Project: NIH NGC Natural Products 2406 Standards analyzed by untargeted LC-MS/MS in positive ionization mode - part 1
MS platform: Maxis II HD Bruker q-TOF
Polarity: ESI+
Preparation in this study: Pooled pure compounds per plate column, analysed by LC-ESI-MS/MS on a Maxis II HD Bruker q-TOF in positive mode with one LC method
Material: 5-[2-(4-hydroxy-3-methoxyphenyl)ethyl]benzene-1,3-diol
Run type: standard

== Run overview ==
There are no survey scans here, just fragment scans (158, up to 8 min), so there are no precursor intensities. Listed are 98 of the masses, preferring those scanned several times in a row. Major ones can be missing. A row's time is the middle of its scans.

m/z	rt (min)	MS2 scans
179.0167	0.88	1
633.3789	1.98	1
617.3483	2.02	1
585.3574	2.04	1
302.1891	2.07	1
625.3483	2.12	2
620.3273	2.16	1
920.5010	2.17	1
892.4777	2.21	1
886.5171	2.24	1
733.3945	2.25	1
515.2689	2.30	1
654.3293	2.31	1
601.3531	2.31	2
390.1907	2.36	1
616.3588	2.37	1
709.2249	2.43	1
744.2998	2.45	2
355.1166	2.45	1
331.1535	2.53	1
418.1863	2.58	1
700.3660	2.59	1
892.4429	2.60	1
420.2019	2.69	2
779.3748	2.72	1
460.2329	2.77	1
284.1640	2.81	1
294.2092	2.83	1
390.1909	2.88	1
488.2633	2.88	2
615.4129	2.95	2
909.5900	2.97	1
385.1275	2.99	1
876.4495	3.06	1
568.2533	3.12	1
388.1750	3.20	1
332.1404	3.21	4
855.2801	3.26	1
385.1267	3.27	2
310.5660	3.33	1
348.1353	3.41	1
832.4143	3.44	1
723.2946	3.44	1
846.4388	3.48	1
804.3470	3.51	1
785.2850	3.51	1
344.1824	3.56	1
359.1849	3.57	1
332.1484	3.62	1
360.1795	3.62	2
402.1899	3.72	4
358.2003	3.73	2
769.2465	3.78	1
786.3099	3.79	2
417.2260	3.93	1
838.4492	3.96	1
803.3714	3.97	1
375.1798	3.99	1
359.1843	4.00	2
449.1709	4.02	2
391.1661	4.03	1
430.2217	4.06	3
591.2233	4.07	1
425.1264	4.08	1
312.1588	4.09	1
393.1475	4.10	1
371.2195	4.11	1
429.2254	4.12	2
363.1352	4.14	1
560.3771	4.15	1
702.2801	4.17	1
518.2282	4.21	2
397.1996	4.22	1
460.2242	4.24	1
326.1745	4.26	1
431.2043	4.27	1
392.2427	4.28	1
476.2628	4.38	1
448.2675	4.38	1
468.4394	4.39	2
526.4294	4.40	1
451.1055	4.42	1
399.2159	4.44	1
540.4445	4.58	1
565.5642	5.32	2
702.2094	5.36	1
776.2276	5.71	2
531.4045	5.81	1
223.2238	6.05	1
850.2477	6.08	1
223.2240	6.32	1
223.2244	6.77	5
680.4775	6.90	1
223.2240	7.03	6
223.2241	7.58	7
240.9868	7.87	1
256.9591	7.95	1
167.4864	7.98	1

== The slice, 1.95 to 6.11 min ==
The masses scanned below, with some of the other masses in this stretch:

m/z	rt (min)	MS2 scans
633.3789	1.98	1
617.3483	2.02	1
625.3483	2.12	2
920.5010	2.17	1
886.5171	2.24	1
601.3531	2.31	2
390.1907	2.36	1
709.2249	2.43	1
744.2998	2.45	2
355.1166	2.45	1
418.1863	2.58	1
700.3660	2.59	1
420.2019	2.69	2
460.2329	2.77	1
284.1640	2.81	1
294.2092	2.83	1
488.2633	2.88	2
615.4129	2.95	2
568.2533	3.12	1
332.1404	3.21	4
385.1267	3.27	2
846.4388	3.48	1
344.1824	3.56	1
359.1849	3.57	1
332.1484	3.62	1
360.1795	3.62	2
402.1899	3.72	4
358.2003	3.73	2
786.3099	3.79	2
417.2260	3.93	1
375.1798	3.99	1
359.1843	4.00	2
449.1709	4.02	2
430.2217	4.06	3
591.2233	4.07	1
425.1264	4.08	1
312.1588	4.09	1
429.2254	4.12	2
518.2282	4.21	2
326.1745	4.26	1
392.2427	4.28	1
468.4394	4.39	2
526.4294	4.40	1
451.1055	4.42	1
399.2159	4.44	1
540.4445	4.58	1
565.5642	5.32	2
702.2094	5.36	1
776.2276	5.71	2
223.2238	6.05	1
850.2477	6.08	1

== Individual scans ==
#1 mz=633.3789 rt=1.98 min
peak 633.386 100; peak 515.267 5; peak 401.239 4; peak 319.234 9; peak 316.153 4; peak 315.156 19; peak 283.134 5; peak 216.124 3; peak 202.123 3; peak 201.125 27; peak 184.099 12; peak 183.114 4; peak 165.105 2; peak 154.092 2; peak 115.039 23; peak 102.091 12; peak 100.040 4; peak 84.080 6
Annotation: Likely formula C28H52N6O10 ([M+H]+, ion C28H53N6O10+). (p = 0.75). Class: Fatty Acyls.
Annotated peaks: m/z 633.386 C28H53N6O10+ precursor; m/z 515.267 C23H39N4O9+; m/z 202.123 C13H16NO+; m/z 183.114 C9H15N2O2+; m/z 115.039 C5H7O3+; m/z 102.091 C5H12NO+; m/z 100.040 C4H6NO2+; m/z 84.080 C5H10N+

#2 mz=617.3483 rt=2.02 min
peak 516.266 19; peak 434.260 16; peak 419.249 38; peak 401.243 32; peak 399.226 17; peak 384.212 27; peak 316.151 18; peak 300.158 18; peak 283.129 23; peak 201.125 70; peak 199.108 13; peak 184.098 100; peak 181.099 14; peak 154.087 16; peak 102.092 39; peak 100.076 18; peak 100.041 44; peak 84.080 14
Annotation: Likely formula C27H48N6O10 ([M+H]+, ion C27H49N6O10+). (p = 0.79).
Annotated peaks: m/z 516.266 C22H38N5O9+; m/z 201.125 C9H17N2O3+; m/z 199.108 C9H15N2O3+; m/z 184.098 C9H14NO3+; m/z 181.099 C9H13N2O2+; m/z 154.087 C8H12NO2+; m/z 102.092 C5H12NO+; m/z 100.076 C5H10NO+; m/z 100.041 C4H6NO2+; m/z 84.080 C5H10N+
Candidates for C27H48N6O10 [M+H]+, with the chance of each: 0.40 O=C1CCC(=O)N(O)CCCCCN(O)C(=O)CCC(=O)NCCCCCN(O)C(=O)CCC(=O)N(O)CCCCCN1; 0.23 O=C1CCC(=O)N(O)CCCCCNC(=O)CCC(=O)N(O)CCCCCN(O)C(=O)CCC(=O)N(O)CCCCCN1; 0.37 other

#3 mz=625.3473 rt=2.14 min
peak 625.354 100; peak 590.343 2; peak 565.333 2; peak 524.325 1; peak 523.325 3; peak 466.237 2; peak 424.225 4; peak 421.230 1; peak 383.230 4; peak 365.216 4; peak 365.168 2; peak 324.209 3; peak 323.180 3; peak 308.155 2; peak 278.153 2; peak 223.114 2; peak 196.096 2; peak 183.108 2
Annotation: [M+Na]+ of C27H50N6O9; best candidate, uncertain: CC(=O)NCCCCCN(O)C(=O)CCC(=O)NCCCCCN(O)C(=O)CCC(=O)NCCCCCN(O)C(C)=O. A better scan would help confirm this. (p = 0.68).
Annotated peaks: m/z 625.354 C27H50N6NaO9+ precursor; m/z 565.333 C25H46N6NaO7+ (loss of C2H4O2); m/z 324.209 C20H26N3O+
Candidates for C27H50N6O9 [M+Na]+, with the chance of each: 0.68 CC(=O)NCCCCCN(O)C(=O)CCC(=O)NCCCCCN(O)C(=O)CCC(=O)NCCCCCN(O)C(C)=O; 0.05 CC(=O)NCCCCCN(O)C(=O)CCC(=O)NC(C)(C)C(C)N(O)C(=O)CCC(=O)NC(C)C(C)(C)N(O)C(C)=O; 0.27 other

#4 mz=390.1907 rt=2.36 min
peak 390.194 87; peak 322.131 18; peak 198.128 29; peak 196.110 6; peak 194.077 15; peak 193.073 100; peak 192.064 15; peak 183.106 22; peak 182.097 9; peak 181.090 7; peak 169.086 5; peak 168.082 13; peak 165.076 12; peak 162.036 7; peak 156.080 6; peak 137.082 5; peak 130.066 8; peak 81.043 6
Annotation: [M+H]+ of C22H23N5O2; probably Roquefortine C, C=CC(C)(C)C12CC3C(O)=NC(=Cc4cnc[nH]4)C(=O)N3C1Nc1ccccc12 or a near isomer. (p = 0.76). Class: Indoles and derivatives.
Annotated peaks: m/z 390.194 C22H24N5O2+ precursor; m/z 322.131 C17H16N5O2+ (loss of C5H8); m/z 198.128 C14H16N+; m/z 196.110 C14H14N+; m/z 193.073 C8H9N4O2+; m/z 182.097 C13H12N+; m/z 168.082 C12H10N+; m/z 165.076 C7H9N4O+; m/z 156.080 C11H10N+; m/z 137.082 C6H9N4+; m/z 130.066 C9H8N+; m/z 81.043 C4H5N2+
Candidates for C22H23N5O2 [M+H]+, with the chance of each: 0.60 Roquefortine C, C=CC(C)(C)C12CC3C(O)=NC(=Cc4cnc[nH]4)C(=O)N3C1Nc1ccccc12; 0.40 other

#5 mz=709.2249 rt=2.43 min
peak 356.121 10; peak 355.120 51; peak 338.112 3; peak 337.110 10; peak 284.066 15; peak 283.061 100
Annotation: Best ion formula, uncertain: C40H37O12+. Another ion of the same compound would help confirm this. (p = 0.50).
Annotated peaks: m/z 283.061 C16H11O5+

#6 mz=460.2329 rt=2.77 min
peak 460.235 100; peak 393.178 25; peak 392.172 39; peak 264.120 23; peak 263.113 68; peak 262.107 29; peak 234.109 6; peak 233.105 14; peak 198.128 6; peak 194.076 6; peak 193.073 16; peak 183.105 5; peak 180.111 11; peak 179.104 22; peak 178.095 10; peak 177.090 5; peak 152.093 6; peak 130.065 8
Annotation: Best ion formula, uncertain: C26H30N5O3+. (p = 0.52).
Annotated peaks: m/z 460.235 C26H30N5O3+ precursor; m/z 392.172 C21H22N5O3+ (loss of C5H8); m/z 263.113 C12H15N4O3+; m/z 262.107 C15H12N5+; m/z 198.128 C14H16N+; m/z 193.073 C8H9N4O2+; m/z 152.093 C6H10N5+; m/z 130.065 C9H8N+

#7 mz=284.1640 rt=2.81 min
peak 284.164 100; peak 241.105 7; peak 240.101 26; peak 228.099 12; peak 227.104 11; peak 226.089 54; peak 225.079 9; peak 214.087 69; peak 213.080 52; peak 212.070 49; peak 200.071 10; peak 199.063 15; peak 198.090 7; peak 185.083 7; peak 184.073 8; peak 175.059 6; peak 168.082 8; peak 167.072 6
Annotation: Best ion formula, uncertain: C18H22NO2+. (p = 0.79).
Annotated peaks: m/z 284.164 C18H22NO2+ precursor; m/z 240.101 C15H14NO2+ (loss of C3H8); m/z 227.104 C15H15O2+ (loss of C3H7N); m/z 226.089 C14H12NO2+ (loss of C4H10); m/z 214.087 C13H12NO2+ (loss of C5H10); m/z 212.070 C13H10NO2+ (loss of C5H12); m/z 200.071 C12H10NO2+ (loss of C6H12); m/z 198.090 C13H12NO+ (loss of C5H10O); m/z 168.082 C12H10N+

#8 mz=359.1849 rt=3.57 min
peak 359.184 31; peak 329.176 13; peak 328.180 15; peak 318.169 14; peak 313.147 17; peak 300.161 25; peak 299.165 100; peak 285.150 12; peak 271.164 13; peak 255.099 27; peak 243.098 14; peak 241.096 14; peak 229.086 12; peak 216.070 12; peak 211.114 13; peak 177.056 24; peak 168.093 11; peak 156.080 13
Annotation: The ion is C21H27O5+. A better scan would help confirm this. (p = 0.92).
Annotated peaks: m/z 359.184 C21H27O5+ precursor; m/z 329.176 C20H25O4+ (loss of CH2O); m/z 313.147 C19H21O4+ (loss of C2H6O); m/z 299.165 C19H23O3+ (loss of C2H4O2); m/z 285.150 C18H21O3+ (loss of C3H6O2); m/z 229.086 C14H13O3+; m/z 211.114 C15H15O+; m/z 177.056 C10H9O3+

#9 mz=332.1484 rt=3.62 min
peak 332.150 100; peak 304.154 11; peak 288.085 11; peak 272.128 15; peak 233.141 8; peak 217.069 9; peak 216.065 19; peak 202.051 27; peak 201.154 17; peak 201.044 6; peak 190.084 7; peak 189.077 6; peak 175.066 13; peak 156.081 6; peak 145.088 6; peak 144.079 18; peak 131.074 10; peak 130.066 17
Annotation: Best ion formula, uncertain: C18H22NO5+. (p = 0.76).
Annotated peaks: m/z 332.150 C18H22NO5+ precursor; m/z 304.154 C17H22NO4+ (loss of CO); m/z 288.085 C15H14NO5+ (loss of C3H8); m/z 272.128 C16H18NO3+ (loss of C2H4O2); m/z 216.065 C12H10NO3+; m/z 202.051 C11H8NO3+; m/z 190.084 C11H12NO2+; m/z 189.077 C8H13O5+; m/z 156.081 C11H10N+; m/z 130.066 C9H8N+

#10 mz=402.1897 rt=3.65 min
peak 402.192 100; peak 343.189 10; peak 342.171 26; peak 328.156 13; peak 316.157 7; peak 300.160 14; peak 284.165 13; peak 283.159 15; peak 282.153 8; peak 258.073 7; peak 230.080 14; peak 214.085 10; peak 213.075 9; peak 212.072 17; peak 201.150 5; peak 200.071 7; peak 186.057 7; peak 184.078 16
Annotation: Likely formula C22H27NO6 ([M+H]+, ion C22H28NO6+). A better scan would help confirm this. (p = 0.71).
Annotated peaks: m/z 402.192 C22H28NO6+ precursor; m/z 343.189 C21H27O4+ (loss of CHNO2); m/z 342.171 C20H24NO4+ (loss of C2H4O2); m/z 328.156 C19H22NO4+ (loss of C3H6O2); m/z 316.157 C18H22NO4+ (loss of C4H6O2); m/z 300.160 C18H22NO3+; m/z 284.165 C18H22NO2+; m/z 258.073 C14H12NO4+; m/z 230.080 C13H12NO3+; m/z 214.085 C13H12NO2+; m/z 213.075 C10H13O5+; m/z 212.072 C13H10NO2+; m/z 201.150 C11H21O3+; m/z 200.071 C12H10NO2+; m/z 186.057 C11H8NO2+; m/z 184.078 C12H10NO+
Candidates for C22H27NO6 [M+H]+, with the chance of each: 0.16 CCC(C)C=C(C)C=Cc1cc2c(cn1)C(=O)C(C)(OC(C)=O)C2(O)C(=O)OC; 0.03 CCC(C)C=C(C)C=Cc1cc2c(cn1)C(=O)C(C)(O)C2(OC(C)=O)C(=O)OC (in silico); 0.81 other

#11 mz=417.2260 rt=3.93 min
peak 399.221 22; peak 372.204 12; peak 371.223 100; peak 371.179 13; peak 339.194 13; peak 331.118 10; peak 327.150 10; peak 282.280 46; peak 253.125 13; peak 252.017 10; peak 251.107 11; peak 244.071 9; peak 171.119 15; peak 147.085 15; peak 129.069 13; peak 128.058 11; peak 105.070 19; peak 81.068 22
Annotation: [M+H]+ of C24H32O6; probably schisandrin A, COc1cc2c(c(OC)c1OC)-c1c(cc(OC)c(OC)c1OC)CC(C)C(C)C2 or a near isomer. A better scan would help confirm this. (p = 0.73).
Annotated peaks: m/z 399.221 C24H31O5+ (loss of H2O); m/z 371.223 C23H31O4+ (loss of CH2O2); m/z 339.194 C22H27O3+ (loss of C2H6O3); m/z 331.118 C18H19O6+ (loss of C6H14); m/z 253.125 C17H17O2+; m/z 129.069 C10H9+; m/z 105.070 C8H9+

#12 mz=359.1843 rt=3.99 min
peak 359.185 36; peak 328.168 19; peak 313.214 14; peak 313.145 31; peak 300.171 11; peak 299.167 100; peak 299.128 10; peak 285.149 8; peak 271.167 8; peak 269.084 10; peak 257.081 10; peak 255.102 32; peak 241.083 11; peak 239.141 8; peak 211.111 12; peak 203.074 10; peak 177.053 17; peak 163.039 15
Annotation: Likely formula C21H26O5 ([M+H]+, ion C21H27O5+). (p = 0.84).
Annotated peaks: m/z 359.185 C21H27O5+ precursor; m/z 313.145 C19H21O4+ (loss of C2H6O); m/z 299.167 C19H23O3+ (loss of C2H4O2); m/z 299.128 C18H19O4+ (loss of C3H8O); m/z 285.149 C18H21O3+ (loss of C3H6O2); m/z 271.167 C18H23O2+ (loss of C3H4O3); m/z 257.081 C15H13O4+; m/z 255.102 C16H15O3+; m/z 241.083 C15H13O3+; m/z 239.141 C17H19O+; m/z 211.111 C15H15O+; m/z 177.053 C10H9O3+; m/z 163.039 C9H7O3+

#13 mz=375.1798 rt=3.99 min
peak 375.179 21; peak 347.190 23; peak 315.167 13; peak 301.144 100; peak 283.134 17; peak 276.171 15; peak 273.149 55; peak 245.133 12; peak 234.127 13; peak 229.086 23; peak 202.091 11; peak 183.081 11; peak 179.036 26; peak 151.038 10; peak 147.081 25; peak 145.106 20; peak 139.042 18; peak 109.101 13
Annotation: Best ion formula, uncertain: C21H27O6+. (p = 0.54).
Annotated peaks: m/z 375.179 C21H27O6+ precursor; m/z 301.144 C18H21O4+ (loss of C3H6O2); m/z 283.134 C18H19O3+ (loss of C3H8O3); m/z 273.149 C17H21O3+; m/z 245.133 C19H17+; m/z 229.086 C14H13O3+; m/z 183.081 C13H11O+; m/z 151.038 C8H7O3+; m/z 147.081 C10H11O+; m/z 109.101 C8H13+

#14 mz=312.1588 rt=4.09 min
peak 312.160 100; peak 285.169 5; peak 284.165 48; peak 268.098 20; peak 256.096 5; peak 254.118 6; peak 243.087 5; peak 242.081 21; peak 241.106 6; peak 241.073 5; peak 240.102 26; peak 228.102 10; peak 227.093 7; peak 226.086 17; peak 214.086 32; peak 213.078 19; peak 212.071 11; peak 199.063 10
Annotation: Likely formula C19H21NO3 ([M+H]+, ion C19H22NO3+). (p = 0.75).
Annotated peaks: m/z 312.160 C19H22NO3+ precursor; m/z 284.165 C18H22NO2+ (loss of CO); m/z 268.098 C16H14NO3+ (loss of C3H8); m/z 256.096 C15H14NO3+ (loss of C4H8); m/z 254.118 C16H16NO2+ (loss of C3H6O); m/z 242.081 C14H12NO3+ (loss of C5H10); m/z 240.102 C15H14NO2+ (loss of C4H8O); m/z 228.102 C14H14NO2+ (loss of C5H8O); m/z 226.086 C14H12NO2+ (loss of C5H10O); m/z 214.086 C13H12NO2+ (loss of C6H10O); m/z 212.071 C13H10NO2+

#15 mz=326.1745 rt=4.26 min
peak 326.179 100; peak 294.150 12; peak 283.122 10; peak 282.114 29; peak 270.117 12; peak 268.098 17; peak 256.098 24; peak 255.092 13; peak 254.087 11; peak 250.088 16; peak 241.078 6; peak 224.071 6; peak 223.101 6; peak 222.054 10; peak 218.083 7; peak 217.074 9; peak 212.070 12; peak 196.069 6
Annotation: Best ion formula, uncertain: C20H24NO3+. (p = 0.79).
Annotated peaks: m/z 326.179 C20H24NO3+ precursor; m/z 294.150 C19H20NO2+ (loss of CH4O); m/z 282.114 C17H16NO3+ (loss of C3H8); m/z 268.098 C16H14NO3+ (loss of C4H10); m/z 256.098 C15H14NO3+ (loss of C5H10); m/z 224.071 C14H10NO2+; m/z 218.083 C12H12NO3+; m/z 212.070 C13H10NO2+
Candidates for C20H23NO3 [M+H]+, with the chance of each: 0.08 C=C(C)CCc1c(O)cc(C=Cc2cc(OC)ccn2)cc1OC; 0.05 C=C(C)CCc1c(O)cc(C=Cc2ncccc2OC)cc1OC; 0.87 other

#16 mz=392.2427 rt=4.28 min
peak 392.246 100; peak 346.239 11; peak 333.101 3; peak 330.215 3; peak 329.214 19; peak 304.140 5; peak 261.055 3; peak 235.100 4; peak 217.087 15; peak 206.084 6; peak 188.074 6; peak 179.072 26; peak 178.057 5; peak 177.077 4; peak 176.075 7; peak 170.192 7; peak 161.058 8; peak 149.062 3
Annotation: Best ion formula, uncertain: C22H34NO5+. (p = 0.65).
Annotated peaks: m/z 392.246 C22H34NO5+ precursor; m/z 346.239 C21H32NO3+ (loss of CH2O2); m/z 329.214 C21H29O3+ (loss of CH5NO2); m/z 217.087 C13H13O3+; m/z 179.072 C10H11O3+; m/z 177.077 C7H13O5+; m/z 170.192 C11H24N+; m/z 161.058 C10H9O2+

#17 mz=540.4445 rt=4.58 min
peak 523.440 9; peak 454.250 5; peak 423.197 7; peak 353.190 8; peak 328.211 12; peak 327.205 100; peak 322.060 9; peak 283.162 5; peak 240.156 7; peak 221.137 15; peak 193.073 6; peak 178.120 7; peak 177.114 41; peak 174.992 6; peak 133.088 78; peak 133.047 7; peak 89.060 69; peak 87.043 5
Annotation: The ion is C28H62NO8+. (p = 0.98). Class: Organooxygen compounds.
Annotated peaks: m/z 87.043 C4H7O2+

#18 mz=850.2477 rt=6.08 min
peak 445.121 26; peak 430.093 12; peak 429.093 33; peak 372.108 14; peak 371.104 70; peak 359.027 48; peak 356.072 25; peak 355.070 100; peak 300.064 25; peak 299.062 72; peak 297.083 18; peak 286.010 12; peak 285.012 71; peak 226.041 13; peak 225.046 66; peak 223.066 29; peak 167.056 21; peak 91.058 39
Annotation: Reads as siloxane background ion. (p = 0.95)

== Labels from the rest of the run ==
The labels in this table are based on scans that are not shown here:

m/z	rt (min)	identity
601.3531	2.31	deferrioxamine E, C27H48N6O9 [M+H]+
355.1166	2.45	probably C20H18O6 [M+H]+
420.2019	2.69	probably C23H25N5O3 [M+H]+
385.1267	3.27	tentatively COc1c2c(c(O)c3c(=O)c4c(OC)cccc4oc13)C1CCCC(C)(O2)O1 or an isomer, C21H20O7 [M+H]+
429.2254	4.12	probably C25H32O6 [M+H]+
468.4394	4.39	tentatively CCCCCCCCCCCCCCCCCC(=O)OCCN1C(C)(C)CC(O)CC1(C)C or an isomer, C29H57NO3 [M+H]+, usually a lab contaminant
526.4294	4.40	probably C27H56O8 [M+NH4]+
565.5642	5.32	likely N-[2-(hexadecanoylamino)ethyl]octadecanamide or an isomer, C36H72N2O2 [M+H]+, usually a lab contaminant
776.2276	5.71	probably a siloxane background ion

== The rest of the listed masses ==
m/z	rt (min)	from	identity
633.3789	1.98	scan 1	probably C28H52N6O10 [M+H]+
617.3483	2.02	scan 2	probably C27H48N6O10 [M+H]+
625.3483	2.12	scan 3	tentatively CC(=O)NCCCCCN(O)C(=O)CCC(=O)NCCCCCN(O)C(=O)CCC(=O)NCCCCCN(O)C(C)=O, C27H50N6O9 [M+Na]+
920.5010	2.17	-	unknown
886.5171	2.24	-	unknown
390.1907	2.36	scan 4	likely Roquefortine C or an isomer, C22H23N5O2 [M+H]+
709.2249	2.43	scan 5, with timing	probably [2M+H]+ of the molecule that gives 355.1166 (C20H18O6)
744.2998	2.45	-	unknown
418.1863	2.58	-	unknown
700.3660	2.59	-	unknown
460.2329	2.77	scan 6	tentatively C26H30N5O3+
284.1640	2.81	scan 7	tentatively C18H22NO2+
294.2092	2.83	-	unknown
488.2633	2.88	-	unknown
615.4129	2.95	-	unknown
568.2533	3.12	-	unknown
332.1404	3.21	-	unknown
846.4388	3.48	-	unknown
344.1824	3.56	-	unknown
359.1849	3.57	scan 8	probably C21H27O5+
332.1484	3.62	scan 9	tentatively C18H22NO5+
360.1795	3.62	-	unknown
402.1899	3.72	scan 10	probably C22H27NO6 [M+H]+
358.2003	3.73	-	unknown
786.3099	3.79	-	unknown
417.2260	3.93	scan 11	likely schisandrin A or an isomer, C24H32O6 [M+H]+
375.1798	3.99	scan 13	tentatively C21H27O6+
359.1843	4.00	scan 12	probably C21H26O5 [M+H]+
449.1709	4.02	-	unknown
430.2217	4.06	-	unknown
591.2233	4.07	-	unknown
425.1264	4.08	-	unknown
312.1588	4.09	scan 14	probably C19H21NO3 [M+H]+
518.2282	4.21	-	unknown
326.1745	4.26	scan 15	tentatively C20H24NO3+
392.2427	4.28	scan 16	tentatively C22H34NO5+
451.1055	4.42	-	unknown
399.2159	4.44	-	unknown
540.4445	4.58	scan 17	C28H62NO8+
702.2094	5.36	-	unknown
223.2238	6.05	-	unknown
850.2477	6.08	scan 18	probably a siloxane background ion

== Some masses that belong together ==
- At 2.45 min, 2 masses probably come from one molecule, C20H18O6: 355.1166 [M+H]+ and 709.2249 [2M+H]+.